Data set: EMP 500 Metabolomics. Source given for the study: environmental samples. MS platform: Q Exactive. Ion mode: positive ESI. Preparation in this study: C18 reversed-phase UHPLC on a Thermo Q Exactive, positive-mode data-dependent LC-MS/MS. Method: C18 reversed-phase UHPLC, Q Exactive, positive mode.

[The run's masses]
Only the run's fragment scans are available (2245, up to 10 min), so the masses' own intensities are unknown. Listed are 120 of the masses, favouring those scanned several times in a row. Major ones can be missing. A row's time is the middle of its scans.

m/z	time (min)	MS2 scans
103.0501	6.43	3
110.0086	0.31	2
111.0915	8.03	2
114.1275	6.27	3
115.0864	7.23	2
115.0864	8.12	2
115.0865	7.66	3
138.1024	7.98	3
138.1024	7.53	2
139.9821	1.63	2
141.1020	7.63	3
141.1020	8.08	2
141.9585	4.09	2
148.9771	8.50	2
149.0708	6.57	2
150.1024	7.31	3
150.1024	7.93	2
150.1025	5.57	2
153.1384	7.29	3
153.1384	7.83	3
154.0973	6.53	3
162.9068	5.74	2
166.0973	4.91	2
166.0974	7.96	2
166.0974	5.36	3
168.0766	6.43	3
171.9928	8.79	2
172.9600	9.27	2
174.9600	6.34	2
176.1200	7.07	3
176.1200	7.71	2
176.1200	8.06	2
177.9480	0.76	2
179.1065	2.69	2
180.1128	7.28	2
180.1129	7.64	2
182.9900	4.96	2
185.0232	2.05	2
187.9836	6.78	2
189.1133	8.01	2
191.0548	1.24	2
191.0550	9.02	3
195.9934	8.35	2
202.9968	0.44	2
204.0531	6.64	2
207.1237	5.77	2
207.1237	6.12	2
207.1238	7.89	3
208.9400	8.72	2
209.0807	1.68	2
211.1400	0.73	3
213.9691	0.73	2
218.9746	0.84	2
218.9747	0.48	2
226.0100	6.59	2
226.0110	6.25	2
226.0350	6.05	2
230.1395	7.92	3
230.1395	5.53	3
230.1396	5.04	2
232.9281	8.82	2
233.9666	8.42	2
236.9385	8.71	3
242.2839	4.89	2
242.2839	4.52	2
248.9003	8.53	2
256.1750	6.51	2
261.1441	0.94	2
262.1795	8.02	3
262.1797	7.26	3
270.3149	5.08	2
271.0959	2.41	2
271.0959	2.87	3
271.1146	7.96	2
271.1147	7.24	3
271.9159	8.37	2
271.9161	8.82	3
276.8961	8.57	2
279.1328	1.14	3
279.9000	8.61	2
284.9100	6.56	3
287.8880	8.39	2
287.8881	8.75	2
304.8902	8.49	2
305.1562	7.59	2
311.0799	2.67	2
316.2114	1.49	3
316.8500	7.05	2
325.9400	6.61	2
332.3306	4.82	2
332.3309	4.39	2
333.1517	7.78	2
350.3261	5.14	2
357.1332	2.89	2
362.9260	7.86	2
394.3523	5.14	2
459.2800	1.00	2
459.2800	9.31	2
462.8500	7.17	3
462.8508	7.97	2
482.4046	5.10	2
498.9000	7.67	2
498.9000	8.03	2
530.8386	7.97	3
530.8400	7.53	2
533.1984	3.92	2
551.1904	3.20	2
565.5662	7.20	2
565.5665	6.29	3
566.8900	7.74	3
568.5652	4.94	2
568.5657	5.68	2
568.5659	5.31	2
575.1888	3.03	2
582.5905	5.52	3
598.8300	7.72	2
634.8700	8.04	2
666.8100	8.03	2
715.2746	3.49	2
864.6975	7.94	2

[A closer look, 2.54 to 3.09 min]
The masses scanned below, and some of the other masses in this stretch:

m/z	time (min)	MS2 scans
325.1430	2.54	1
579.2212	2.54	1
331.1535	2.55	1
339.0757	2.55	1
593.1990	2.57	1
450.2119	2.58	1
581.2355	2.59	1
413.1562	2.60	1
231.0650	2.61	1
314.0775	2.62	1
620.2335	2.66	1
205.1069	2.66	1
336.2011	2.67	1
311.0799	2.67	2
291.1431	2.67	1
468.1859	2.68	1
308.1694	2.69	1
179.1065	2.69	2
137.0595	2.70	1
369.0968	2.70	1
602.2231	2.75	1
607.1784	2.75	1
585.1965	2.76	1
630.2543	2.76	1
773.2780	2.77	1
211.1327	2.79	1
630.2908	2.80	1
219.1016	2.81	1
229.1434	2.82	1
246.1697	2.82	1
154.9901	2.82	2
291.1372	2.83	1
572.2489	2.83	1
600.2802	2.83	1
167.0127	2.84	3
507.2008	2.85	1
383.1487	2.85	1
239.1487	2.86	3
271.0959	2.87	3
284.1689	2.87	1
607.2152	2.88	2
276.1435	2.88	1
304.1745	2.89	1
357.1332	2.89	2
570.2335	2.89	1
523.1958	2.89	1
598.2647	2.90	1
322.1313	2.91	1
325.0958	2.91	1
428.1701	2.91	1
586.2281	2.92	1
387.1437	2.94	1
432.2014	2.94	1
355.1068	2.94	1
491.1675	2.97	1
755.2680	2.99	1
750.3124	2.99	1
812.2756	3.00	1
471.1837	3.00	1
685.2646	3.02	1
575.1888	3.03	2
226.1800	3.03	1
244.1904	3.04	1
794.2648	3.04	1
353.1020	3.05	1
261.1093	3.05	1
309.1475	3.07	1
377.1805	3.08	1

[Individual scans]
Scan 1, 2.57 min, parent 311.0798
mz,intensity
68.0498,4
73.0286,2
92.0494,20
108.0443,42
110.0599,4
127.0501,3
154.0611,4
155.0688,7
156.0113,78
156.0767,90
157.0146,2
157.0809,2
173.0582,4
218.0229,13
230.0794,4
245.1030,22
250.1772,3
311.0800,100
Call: [M+H]+, C12H14N4O4S, COc1cc(NS(=O)(=O)c2ccc(N)cc2)nc(OC)n1, Sulfadimethoxine [level 2] Ambiguous: Sulfadoxine (COc1ncnc(NS(=O)(=O)c2ccc(N)cc2)c1OC) fits too.
Fragment ions:
- 92.0494: C6H6N+
- 108.0443: C6H6NO+
- 110.0599: C6H8NO+
- 127.0501: C5H7N2O2+
- 154.0611: C6H8N3O2+
- 156.0113: C6H6NO2S+
- 156.0767: C6H10N3O2+
- 218.0229: C6H8N3O4S+ loss of C6H7N
- 245.1030: C12H13N4O2+ loss of H2O2S
- 311.0800: precursor

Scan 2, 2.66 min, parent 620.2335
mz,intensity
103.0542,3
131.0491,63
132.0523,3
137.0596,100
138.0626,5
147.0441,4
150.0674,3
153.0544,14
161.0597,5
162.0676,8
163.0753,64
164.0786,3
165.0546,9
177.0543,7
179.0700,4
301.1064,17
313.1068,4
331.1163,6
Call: Best ion formula, uncertain: C30H38NO13+. (p = 0.75).
Fragment ions:
- 131.0491: C9H7O+
- 137.0596: C8H9O2+
- 147.0441: C9H7O2+
- 153.0544: C8H9O3+
- 161.0597: C10H9O2+
- 163.0753: C10H11O2+
- 165.0546: C9H9O3+
- 177.0543: C10H9O3+
- 301.1064: C17H17O5+
- 331.1163: C18H19O6+

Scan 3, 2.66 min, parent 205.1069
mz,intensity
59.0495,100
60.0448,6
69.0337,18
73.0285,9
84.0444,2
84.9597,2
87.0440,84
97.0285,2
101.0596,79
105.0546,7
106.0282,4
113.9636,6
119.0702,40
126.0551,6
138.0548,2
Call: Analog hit: Ethylene glycol diglycidyl ether | C(COCC1CO1)OCC1CO1 | [M+H]+ | delta +30.0106 | +CH2O. Likely C9H16O5, observed as [M+H]+. The link is tentative.
Fragment ions:
- 59.0495: C3H7O+
- 73.0285: C3H5O2+
- 87.0440: C4H7O2+
- 101.0596: C5H9O2+
- 105.0546: C4H9O3+
- 119.0702: C5H11O3+ loss of C4H6O2

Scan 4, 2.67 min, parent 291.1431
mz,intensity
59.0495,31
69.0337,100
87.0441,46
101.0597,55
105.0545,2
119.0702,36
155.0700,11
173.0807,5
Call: [M+H]+ of C13H22O7; best candidate, uncertain: COC(=O)CC(C)OC(=O)CC(C)OC(=O)CC(C)O. (p = 0.54). Class: Carboxylic acids and derivatives.
Fragment ions:
- 59.0495: C3H7O+
- 69.0337: C4H5O+
- 87.0441: C4H7O2+
- 101.0597: C5H9O2+
- 119.0702: C5H11O3+
- 155.0700: C8H11O3+
- 173.0807: C8H13O4+
Possible structures for C13H22O7 [M+H]+ (probability):
- COC(=O)CC(C)OC(=O)CC(C)OC(=O)CC(C)O 0.54
- 3-[3-(4-hydroxybutanoyloxy)pentanoyloxy]butanoic acid, CCC(CC(=O)OC(C)CC(=O)O)OC(=O)CCCO 0.04
- other 0.42

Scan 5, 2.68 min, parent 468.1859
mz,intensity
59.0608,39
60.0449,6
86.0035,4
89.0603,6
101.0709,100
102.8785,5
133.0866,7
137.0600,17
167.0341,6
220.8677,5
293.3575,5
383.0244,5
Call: Fragments with one fitting formula: 133.0866 C6H13O3+, 101.0709 C4H9N2O+, 89.0603 C4H9O2+, 60.0449 C2H6NO+, 59.0608 C2H7N2+.

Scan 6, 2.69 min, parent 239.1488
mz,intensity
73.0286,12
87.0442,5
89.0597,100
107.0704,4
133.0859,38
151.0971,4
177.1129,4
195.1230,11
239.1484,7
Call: The ion is C10H23O6+. (p = 1.00).
Fragment ions:
- 73.0286: C3H5O2+
- 87.0442: C4H7O2+
- 89.0597: C4H9O2+
- 107.0704: C4H11O3+
- 133.0859: C6H13O3+
- 151.0971: C6H15O4+ loss of C4H8O2
- 195.1230: C8H19O5+ loss of C2H4O
- 239.1484: precursor

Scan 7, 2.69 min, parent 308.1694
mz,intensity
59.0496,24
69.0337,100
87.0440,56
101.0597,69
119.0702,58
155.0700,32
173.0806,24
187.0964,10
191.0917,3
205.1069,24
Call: Elutes with scan 4, and together they fit one molecule, C13H22O7, as [M+H]+ there and [M+NH4]+ here. So this ion is probably C13H26NO7+.
Fragment ions:
- 59.0496: C3H7O+
- 69.0337: C4H5O+
- 87.0440: C4H7O2+
- 101.0597: C5H9O2+
- 119.0702: C5H11O3+
- 155.0700: C8H11O3+
- 173.0806: C8H13O4+
- 187.0964: C9H15O4+
- 205.1069: C9H17O5+

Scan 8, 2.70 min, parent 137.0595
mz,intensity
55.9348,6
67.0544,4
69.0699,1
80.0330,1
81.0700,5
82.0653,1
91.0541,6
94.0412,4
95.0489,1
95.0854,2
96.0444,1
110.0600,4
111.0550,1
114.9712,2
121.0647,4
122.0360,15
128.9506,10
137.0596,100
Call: Likely formula C8H8O2 ([M+H]+, ion C8H9O2+). (p = 0.73).
Fragment ions:
- 67.0544: C5H7+ loss of C3H2O2
- 81.0700: C6H9+ loss of C2O2
- 91.0541: C7H7+ loss of CH2O2
- 94.0412: C6H6O+•
- 95.0489: C6H7O+ loss of C2H2O
- 122.0360: C7H6O2+•
- 137.0596: precursor
Possible structures for C8H8O2 [M+H]+ (probability):
- Phenylacetic acid, O=C(O)Cc1ccccc1 0.07
- 2-Methoxytropone, COc1cccccc1=O 0.04
- 2'-Hydroxyacetophenone, CC(=O)c1ccccc1O 0.04
- 2-Methoxybenzaldehyde, COc1ccccc1C=O 0.03
- other 0.82

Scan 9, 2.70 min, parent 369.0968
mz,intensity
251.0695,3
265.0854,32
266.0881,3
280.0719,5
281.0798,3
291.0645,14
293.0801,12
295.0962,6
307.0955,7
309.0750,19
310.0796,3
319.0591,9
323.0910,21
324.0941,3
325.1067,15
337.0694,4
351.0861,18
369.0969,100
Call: Likely formula C20H16O7 ([M+H]+, ion C20H17O7+). (p = 0.97).
Fragment ions:
- 251.0695: C16H11O3+
- 265.0854: C17H13O3+
- 280.0719: C17H12O4+•
- 281.0798: C17H13O4+ loss of C3H4O3
- 291.0645: C18H11O4+ loss of C2H6O3
- 293.0801: C18H13O4+ loss of C2H4O3
- 295.0962: C18H15O4+ loss of C2H2O3
- 307.0955: C19H15O4+ loss of CH2O3
- 309.0750: C18H13O5+ loss of C2H4O2
- 319.0591: C19H11O5+
- 323.0910: C19H15O5+ loss of CH2O2
- 325.1067: C19H17O5+ loss of CO2
- 337.0694: C19H13O6+ loss of CH4O
- 351.0861: C20H15O6+ loss of H2O
- 369.0969: precursor

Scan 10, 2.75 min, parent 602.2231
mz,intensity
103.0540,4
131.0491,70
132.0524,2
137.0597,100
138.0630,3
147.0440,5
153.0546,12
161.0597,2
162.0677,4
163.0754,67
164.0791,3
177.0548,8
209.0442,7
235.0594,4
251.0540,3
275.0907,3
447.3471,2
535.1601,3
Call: Ranked ion formulas (unconfirmed): C30H36NO12+ 0.46.

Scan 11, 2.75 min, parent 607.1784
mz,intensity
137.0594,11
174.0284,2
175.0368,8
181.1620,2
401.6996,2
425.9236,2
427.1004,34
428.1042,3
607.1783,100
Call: Ranked ion formulas (unconfirmed): C30H32NaO12+ 0.30.

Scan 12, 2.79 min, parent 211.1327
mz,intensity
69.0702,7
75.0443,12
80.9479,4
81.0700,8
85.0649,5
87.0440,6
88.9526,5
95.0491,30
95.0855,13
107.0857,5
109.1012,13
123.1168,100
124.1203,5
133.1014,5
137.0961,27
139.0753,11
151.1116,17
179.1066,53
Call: The ion is C12H19O3+. (p = 1.00).
Fragment ions:
- 69.0702: C5H9+
- 75.0443: C3H7O2+
- 81.0700: C6H9+
- 85.0649: C5H9O+
- 87.0440: C4H7O2+
- 95.0491: C6H7O+
- 95.0855: C7H11+
- 107.0857: C8H11+
- 109.1012: C8H13+
- 123.1168: C9H15+ loss of C3H4O3
- 133.1014: C10H13+ loss of C2H6O3
- 137.0961: C9H13O+ loss of C3H6O2
- 139.0753: C8H11O2+ loss of C4H8O
- 151.1116: C10H15O+ loss of C2H4O2
- 179.1066: C11H15O2+ loss of CH4O

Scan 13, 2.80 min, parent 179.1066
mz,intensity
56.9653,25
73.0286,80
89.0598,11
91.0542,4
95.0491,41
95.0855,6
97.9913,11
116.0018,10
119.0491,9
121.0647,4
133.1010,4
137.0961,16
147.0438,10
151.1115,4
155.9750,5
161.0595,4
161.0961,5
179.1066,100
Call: The ion is C11H15O2+. (p = 1.00).
Fragment ions:
- 73.0286: C3H5O2+
- 91.0542: C7H7+ loss of C4H8O2
- 95.0491: C6H7O+ loss of C5H8O
- 95.0855: C7H11+ loss of C4H4O2
- 119.0491: C8H7O+ loss of C3H8O
- 121.0647: C8H9O+ loss of C3H6O
- 133.1010: C10H13+ loss of CH2O2
- 137.0961: C9H13O+ loss of C2H2O
- 151.1115: C10H15O+ loss of CO
- 161.0961: C11H13O+ loss of H2O
- 179.1066: precursor

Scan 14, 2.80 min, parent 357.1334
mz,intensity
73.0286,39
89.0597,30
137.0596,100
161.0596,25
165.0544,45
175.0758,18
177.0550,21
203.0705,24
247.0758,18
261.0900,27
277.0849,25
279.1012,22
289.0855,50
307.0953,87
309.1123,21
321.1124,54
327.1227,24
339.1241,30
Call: The ion is C20H21O6+. (p = 1.00).
Fragment ions:
- 73.0286: C3H5O2+
- 89.0597: C4H9O2+
- 137.0596: C8H9O2+
- 161.0596: C10H9O2+
- 165.0544: C9H9O3+
- 175.0758: C11H11O2+
- 177.0550: C10H9O3+
- 203.0705: C12H11O3+
- 247.0758: C17H11O2+
- 261.0900: C18H13O2+
- 277.0849: C18H13O3+
- 279.1012: C18H15O3+ loss of C2H6O3
- 289.0855: C19H13O3+
- 307.0953: C19H15O4+
- 309.1123: C19H17O4+ loss of CH4O2
- 321.1124: C20H17O4+ loss of 2 H2O
- 327.1227: C19H19O5+ loss of CH2O
- 339.1241: C20H19O5+ loss of H2O

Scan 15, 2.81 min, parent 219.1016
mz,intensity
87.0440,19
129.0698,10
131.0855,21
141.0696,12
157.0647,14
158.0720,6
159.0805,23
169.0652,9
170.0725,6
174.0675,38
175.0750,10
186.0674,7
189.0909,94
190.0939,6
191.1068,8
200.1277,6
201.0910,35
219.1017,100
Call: The ion is C13H15O3+. (p = 1.00).
Fragment ions:
- 87.0440: C4H7O2+
- 129.0698: C10H9+ loss of C3H6O3
- 131.0855: C10H11+ loss of C3H4O3
- 141.0696: C11H9+ loss of C2H6O3
- 157.0647: C11H9O+ loss of C2H6O2
- 159.0805: C11H11O+ loss of C2H4O2
- 169.0652: C12H9O+
- 174.0675: C11H10O2+•
- 175.0750: C11H11O2+ loss of C2H4O
- 189.0909: C12H13O2+ loss of CH2O
- 191.1068: C12H15O2+ loss of CO
- 201.0910: C13H13O2+ loss of H2O
- 219.1017: precursor

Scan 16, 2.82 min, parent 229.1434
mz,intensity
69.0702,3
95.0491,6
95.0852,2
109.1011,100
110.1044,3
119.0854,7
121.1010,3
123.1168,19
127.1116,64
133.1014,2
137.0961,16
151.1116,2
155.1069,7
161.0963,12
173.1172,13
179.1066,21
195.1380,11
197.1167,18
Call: Likely formula C12H20O4 ([M+H]+, ion C12H21O4+). (p = 0.99).
Fragment ions:
- 95.0491: C6H7O+
- 109.1011: C8H13+
- 119.0854: C9H11+
- 123.1168: C9H15+
- 127.1116: C8H15O+
- 137.0961: C9H13O+ loss of C3H8O3
- 155.1069: C9H15O2+ loss of C3H6O2
- 161.0963: C11H13O+
- 173.1172: C9H17O3+ loss of C3H4O
- 179.1066: C11H15O2+
- 197.1167: C11H17O3+ loss of CH4O

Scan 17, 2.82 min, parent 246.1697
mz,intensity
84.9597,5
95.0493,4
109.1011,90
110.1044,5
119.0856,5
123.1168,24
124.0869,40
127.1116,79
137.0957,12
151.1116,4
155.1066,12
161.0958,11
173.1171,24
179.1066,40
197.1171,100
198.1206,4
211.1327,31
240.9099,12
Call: Comes out with scan 16, and together they fit one molecule, C12H20O4, as [M+H]+ there and [M+NH4]+ here. The ion is then C12H24NO4+.
Fragment ions:
- 95.0493: C6H7O+
- 109.1011: C8H13+
- 119.0856: C9H11+
- 123.1168: C9H15+
- 127.1116: C8H15O+
- 137.0957: C9H13O+
- 155.1066: C9H15O2+ loss of C3H9NO2
- 161.0958: C11H13O+
- 173.1171: C9H17O3+ loss of C3H7NO
- 179.1066: C11H15O2+
- 197.1171: C11H17O3+
- 211.1327: C12H19O3+ loss of H2O + NH3

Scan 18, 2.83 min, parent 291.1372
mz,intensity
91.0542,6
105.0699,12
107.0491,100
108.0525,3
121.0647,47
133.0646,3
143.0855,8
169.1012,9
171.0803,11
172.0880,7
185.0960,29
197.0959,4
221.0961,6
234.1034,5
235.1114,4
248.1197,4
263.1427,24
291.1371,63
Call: The ion is C20H19O2+. (p = 0.98).
Fragment ions:
- 91.0542: C7H7+
- 105.0699: C8H9+
- 107.0491: C7H7O+
- 121.0647: C8H9O+
- 143.0855: C11H11+
- 169.1012: C13H13+
- 171.0803: C12H11O+
- 185.0960: C13H13O+
- 221.0961: C16H13O+ loss of C4H6O
- 235.1114: C17H15O+ loss of C3H4O
- 263.1427: C19H19O+ loss of CO
- 291.1371: precursor

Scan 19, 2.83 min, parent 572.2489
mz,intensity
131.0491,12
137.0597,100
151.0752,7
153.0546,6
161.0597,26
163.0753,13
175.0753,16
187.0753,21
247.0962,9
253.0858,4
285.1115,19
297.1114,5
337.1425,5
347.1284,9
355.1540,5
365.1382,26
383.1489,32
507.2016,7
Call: Likely formula C30H34O10 ([M+NH4]+, ion C30H38NO10+). (p = 0.99).
Fragment ions:
- 131.0491: C9H7O+
- 137.0597: C8H9O2+
- 151.0752: C9H11O2+
- 153.0546: C8H9O3+
- 161.0597: C10H9O2+
- 163.0753: C10H11O2+
- 175.0753: C11H11O2+
- 187.0753: C12H11O2+
- 247.0962: C14H15O4+
- 253.0858: C16H13O3+
- 285.1115: C17H17O4+
- 297.1114: C18H17O4+
- 337.1425: C21H21O4+
- 347.1284: C22H19O4+
- 355.1540: C21H23O5+
- 365.1382: C22H21O5+
- 383.1489: C22H23O6+
- 507.2016: C29H31O8+

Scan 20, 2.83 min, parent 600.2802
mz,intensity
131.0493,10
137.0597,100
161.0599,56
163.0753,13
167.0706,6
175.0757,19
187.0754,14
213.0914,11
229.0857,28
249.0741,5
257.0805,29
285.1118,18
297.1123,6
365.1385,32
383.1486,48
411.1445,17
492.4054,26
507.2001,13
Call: Best ion formula, uncertain: C32H42NO10+. (p = 0.58).
Fragment ions:
- 131.0493: C9H7O+
- 137.0597: C8H9O2+
- 161.0599: C10H9O2+
- 163.0753: C10H11O2+
- 167.0706: C9H11O3+
- 175.0757: C11H11O2+
- 187.0754: C12H11O2+
- 213.0914: C14H13O2+
- 229.0857: C14H13O3+
- 257.0805: C15H13O4+
- 285.1118: C17H17O4+
- 297.1123: C18H17O4+
- 365.1385: C22H21O5+
- 383.1486: C22H23O6+
- 411.1445: C23H23O7+
- 507.2001: C29H31O8+

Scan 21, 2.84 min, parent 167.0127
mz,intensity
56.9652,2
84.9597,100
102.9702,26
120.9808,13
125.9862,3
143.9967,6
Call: Likely inorganic or metal-containing ion. (p = 0.80)

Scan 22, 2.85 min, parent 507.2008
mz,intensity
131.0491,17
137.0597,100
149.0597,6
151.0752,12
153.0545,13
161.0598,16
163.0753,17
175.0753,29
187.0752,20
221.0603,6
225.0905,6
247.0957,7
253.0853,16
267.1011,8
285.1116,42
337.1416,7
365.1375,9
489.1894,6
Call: Likely formula C29H30O8 ([M+H]+, ion C29H31O8+). (p = 0.92).
Fragment ions:
- 131.0491: C9H7O+
- 137.0597: C8H9O2+
- 149.0597: C9H9O2+
- 151.0752: C9H11O2+
- 153.0545: C8H9O3+
- 161.0598: C10H9O2+
- 163.0753: C10H11O2+
- 175.0753: C11H11O2+
- 187.0752: C12H11O2+
- 221.0603: C15H9O2+
- 225.0905: C15H13O2+
- 247.0957: C14H15O4+
- 253.0853: C16H13O3+
- 267.1011: C17H15O3+
- 285.1116: C17H17O4+
- 337.1416: C21H21O4+
- 365.1375: C22H21O5+
- 489.1894: C29H29O7+ loss of H2O

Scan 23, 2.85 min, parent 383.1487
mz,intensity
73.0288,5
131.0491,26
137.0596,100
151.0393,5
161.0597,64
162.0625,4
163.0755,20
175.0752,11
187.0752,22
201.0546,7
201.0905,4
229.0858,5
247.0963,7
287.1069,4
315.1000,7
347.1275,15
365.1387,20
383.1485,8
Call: Likely formula C22H22O6 ([M+H]+, ion C22H23O6+). (p = 0.95).
Fragment ions:
- 73.0288: C3H5O2+
- 131.0491: C9H7O+
- 137.0596: C8H9O2+
- 151.0393: C8H7O3+
- 161.0597: C10H9O2+
- 163.0755: C10H11O2+
- 175.0752: C11H11O2+
- 187.0752: C12H11O2+
- 201.0546: C12H9O3+
- 229.0858: C14H13O3+
- 247.0963: C14H15O4+
- 315.1000: C21H15O3+
- 347.1275: C22H19O4+ loss of 2 H2O
- 365.1387: C22H21O5+ loss of H2O
- 383.1485: precursor

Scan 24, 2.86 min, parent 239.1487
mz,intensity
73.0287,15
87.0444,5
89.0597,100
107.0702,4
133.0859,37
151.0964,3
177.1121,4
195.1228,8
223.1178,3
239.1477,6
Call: The ion is C10H23O6+. (p = 1.00).
Fragment ions:
- 73.0287: C3H5O2+
- 87.0444: C4H7O2+
- 89.0597: C4H9O2+
- 107.0702: C4H11O3+
- 133.0859: C6H13O3+
- 195.1228: C8H19O5+ loss of C2H4O
- 239.1477: precursor

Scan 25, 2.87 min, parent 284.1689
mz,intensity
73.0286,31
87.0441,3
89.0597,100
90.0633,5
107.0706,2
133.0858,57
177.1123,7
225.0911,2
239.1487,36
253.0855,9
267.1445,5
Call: Likely formula C11H22O7 ([M+NH4]+, ion C11H26NO7+). (p = 0.94). Class: Carboxylic acids and derivatives.
Fragment ions:
- 73.0286: C3H5O2+
- 89.0597: C4H9O2+
- 133.0858: C6H13O3+
- 177.1123: C8H17O4+
- 239.1487: C10H23O6+ loss of CH3NO
- 267.1445: C11H23O7+ loss of NH3
Possible structures for C11H22O7 [M+NH4]+ (probability):
- O=COCCOCCOCCOCCOCCO (in silico) 0.21
- other 0.79

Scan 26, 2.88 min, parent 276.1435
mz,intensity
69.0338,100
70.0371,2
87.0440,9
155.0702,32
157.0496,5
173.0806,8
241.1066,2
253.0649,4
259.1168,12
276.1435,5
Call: The ion is C12H22NO6+. (p = 1.00).
Fragment ions:
- 69.0338: C4H5O+
- 87.0440: C4H7O2+
- 155.0702: C8H11O3+
- 157.0496: C7H9O4+
- 173.0806: C8H13O4+
- 259.1168: C12H19O6+ loss of NH3
- 276.1435: precursor

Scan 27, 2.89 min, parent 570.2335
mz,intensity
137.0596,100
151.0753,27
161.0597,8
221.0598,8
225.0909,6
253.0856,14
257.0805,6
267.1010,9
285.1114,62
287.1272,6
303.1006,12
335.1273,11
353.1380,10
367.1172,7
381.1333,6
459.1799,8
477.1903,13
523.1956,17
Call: Likely formula C30H32O10 ([M+NH4]+, ion C30H36NO10+). (p = 0.99).
Fragment ions:
- 137.0596: C8H9O2+
- 151.0753: C9H11O2+
- 161.0597: C10H9O2+
- 221.0598: C15H9O2+
- 225.0909: C15H13O2+
- 253.0856: C16H13O3+
- 257.0805: C15H13O4+
- 267.1010: C17H15O3+
- 285.1114: C17H17O4+
- 287.1272: C17H19O4+
- 303.1006: C20H15O3+
- 335.1273: C21H19O4+
- 353.1380: C21H21O5+
- 367.1172: C21H19O6+
- 381.1333: C22H21O6+
- 459.1799: C28H27O6+
- 477.1903: C28H29O7+ loss of C2H7NO3
- 523.1956: C29H31O9+ loss of CH5NO

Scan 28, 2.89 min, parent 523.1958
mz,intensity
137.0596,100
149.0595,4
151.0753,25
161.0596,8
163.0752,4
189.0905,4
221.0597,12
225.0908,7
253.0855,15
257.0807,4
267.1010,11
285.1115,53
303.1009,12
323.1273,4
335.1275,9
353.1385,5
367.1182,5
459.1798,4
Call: Likely formula C29H30O9 ([M+H]+, ion C29H31O9+). (p = 0.94).
Fragment ions:
- 137.0596: C8H9O2+
- 149.0595: C9H9O2+
- 151.0753: C9H11O2+
- 161.0596: C10H9O2+
- 221.0597: C15H9O2+
- 225.0908: C15H13O2+
- 253.0855: C16H13O3+
- 267.1010: C17H15O3+
- 285.1115: C17H17O4+
- 303.1009: C20H15O3+
- 335.1275: C21H19O4+
- 353.1385: C21H21O5+
- 367.1182: C21H19O6+
- 459.1798: C28H27O6+ loss of CH2O2 + H2O

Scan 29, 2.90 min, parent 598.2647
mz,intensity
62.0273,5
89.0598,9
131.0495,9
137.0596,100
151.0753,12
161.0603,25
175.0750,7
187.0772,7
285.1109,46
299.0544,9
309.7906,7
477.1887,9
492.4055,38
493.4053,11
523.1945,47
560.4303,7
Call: Fragments with one fitting formula: 89.0598 C4H9O2+. Ranked ion formulas (unconfirmed): C32H40NO10+ 0.40.

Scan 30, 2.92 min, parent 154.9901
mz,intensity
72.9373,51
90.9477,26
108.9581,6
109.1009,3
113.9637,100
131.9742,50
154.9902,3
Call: Likely inorganic or metal-containing ion. (p = 0.80)

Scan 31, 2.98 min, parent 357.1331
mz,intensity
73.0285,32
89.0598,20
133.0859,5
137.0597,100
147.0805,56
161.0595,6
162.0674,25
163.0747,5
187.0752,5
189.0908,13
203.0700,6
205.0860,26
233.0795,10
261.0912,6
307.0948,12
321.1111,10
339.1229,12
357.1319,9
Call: The ion is C20H21O6+. (p = 1.00).
Fragment ions:
- 73.0285: C3H5O2+
- 89.0598: C4H9O2+
- 133.0859: C6H13O3+
- 137.0597: C8H9O2+
- 147.0805: C10H11O+
- 161.0595: C10H9O2+
- 162.0674: C10H10O2+•
- 163.0747: C10H11O2+
- 187.0752: C12H11O2+
- 189.0908: C12H13O2+
- 203.0700: C12H11O3+
- 205.0860: C12H13O3+
- 233.0795: C13H13O4+
- 261.0912: C18H13O2+
- 307.0948: C19H15O4+
- 321.1111: C20H17O4+ loss of 2 H2O
- 339.1229: C20H19O5+ loss of H2O
- 357.1319: precursor

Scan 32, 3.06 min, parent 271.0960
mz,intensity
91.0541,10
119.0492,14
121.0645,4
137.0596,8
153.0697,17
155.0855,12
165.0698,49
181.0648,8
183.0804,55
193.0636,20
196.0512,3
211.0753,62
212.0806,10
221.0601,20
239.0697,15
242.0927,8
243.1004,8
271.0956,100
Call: Tentatively COc1cc(C=Cc2ccc(O)c(C=O)c2)ccc1O or a related isomer (C16H14O4, [M+H]+). (p = 0.50). Class: Stilbenes.
Fragment ions:
- 91.0541: C7H7+
- 119.0492: C8H7O+
- 121.0645: C8H9O+
- 137.0596: C8H9O2+
- 153.0697: C12H9+
- 155.0855: C12H11+
- 165.0698: C13H9+
- 181.0648: C13H9O+ loss of C3H6O3
- 183.0804: C13H11O+ loss of C3H4O3
- 193.0636: C14H9O+ loss of C2H6O3
- 211.0753: C14H11O2+ loss of C2H4O2
- 221.0601: C15H9O2+
- 239.0697: C15H11O3+ loss of CH4O
- 242.0927: C15H14O3+•
- 243.1004: C15H15O3+ loss of CO
- 271.0956: precursor
Possible structures for C16H14O4 [M+H]+ (probability):
- COc1cc(C=Cc2ccc(O)c(C=O)c2)ccc1O 0.12
- COc1cc(C=Cc2ccc(O)cc2)cc(C=O)c1O (in silico) 0.05
- other 0.83

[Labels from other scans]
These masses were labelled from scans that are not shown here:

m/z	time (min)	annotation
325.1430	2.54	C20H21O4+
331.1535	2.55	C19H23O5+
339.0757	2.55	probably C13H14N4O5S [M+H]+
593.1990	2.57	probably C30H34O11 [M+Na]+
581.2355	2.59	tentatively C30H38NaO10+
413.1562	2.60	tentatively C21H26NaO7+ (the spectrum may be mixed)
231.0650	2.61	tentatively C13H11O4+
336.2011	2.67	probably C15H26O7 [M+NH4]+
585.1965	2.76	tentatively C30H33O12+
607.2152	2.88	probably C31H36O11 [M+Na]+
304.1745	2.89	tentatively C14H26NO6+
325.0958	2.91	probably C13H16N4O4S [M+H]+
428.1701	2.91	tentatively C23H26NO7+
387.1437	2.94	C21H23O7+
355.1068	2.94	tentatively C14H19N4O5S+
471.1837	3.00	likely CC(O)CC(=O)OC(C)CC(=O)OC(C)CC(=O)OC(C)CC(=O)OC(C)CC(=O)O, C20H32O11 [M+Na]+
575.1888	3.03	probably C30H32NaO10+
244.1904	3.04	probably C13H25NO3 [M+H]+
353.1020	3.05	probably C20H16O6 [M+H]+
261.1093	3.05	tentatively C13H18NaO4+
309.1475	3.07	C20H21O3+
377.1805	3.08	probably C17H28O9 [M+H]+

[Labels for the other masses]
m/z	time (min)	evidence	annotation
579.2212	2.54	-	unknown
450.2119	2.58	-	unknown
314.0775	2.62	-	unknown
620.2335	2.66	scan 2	tentatively C30H38NO13+
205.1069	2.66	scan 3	probably C9H16O5 [M+H]+
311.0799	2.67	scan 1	putatively Sulfadimethoxine or an isomer, C12H14N4O4S [M+H]+, often an added standard
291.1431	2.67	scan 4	tentatively COC(=O)CC(C)OC(=O)CC(C)OC(=O)CC(C)O, C13H22O7 [M+H]+
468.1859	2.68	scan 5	unknown
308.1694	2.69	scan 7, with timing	probably [M+NH4]+ of the molecule that gives 291.1431 (tentatively COC(=O)CC(C)OC(=O)CC(C)OC(=O)CC(C)O)
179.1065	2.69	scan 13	C11H15O2+
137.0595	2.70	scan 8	probably C8H8O2 [M+H]+
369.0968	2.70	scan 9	probably C20H16O7 [M+H]+
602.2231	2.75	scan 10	unknown
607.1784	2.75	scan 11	unknown
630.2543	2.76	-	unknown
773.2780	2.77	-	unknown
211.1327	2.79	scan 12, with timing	probably [M+H-H2O]+ of the molecule that gives 229.1434 (C12H20O4)
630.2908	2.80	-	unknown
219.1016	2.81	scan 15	C13H15O3+
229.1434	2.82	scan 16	probably C12H20O4 [M+H]+
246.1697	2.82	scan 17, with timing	probably [M+NH4]+ of the molecule that gives 229.1434 (C12H20O4)
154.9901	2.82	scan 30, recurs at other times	probably an inorganic or metal-containing ion (perhaps background, or a peak's tail)
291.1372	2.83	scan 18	C20H19O2+
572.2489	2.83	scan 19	probably C30H34O10 [M+NH4]+
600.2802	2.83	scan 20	tentatively C32H42NO10+
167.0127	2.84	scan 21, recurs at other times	probably an inorganic or metal-containing ion (perhaps background, or a peak's tail)
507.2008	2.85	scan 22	probably C29H30O8 [M+H]+
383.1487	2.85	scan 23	probably C22H22O6 [M+H]+
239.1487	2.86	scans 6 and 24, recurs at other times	C10H23O6+ (perhaps background, or a peak's tail)
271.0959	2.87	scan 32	tentatively COc1cc(C=Cc2ccc(O)c(C=O)c2)ccc1O or an isomer, C16H14O4 [M+H]+
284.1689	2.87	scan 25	probably C11H22O7 [M+NH4]+
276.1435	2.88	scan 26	C12H22NO6+
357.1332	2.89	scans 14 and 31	C20H21O6+
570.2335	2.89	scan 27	probably C30H32O10 [M+NH4]+
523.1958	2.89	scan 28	probably C29H30O9 [M+H]+
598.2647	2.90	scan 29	unknown
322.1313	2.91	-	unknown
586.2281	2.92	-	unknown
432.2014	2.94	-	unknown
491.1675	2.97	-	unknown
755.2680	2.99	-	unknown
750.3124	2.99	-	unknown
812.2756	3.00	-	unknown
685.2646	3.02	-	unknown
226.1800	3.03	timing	probably [M+H-H2O]+ of the molecule that gives 244.1904 (C13H25NO3)
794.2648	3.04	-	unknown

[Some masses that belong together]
- At 2.67 min, 2 masses probably come from one molecule, tentatively COC(=O)CC(C)OC(=O)CC(C)OC(=O)CC(C)O (C13H22O7): 291.1431 [M+H]+ and 308.1694 [M+NH4]+.
- At 2.82 min, 3 masses probably come from one molecule, C12H20O4: 229.1434 [M+H]+, 246.1697 [M+NH4]+ and 211.1327 [M+H-H2O]+.
- At 3.04 min, 2 masses probably come from one molecule, C13H25NO3: 244.1904 [M+H]+ and 226.1800 [M+H-H2O]+.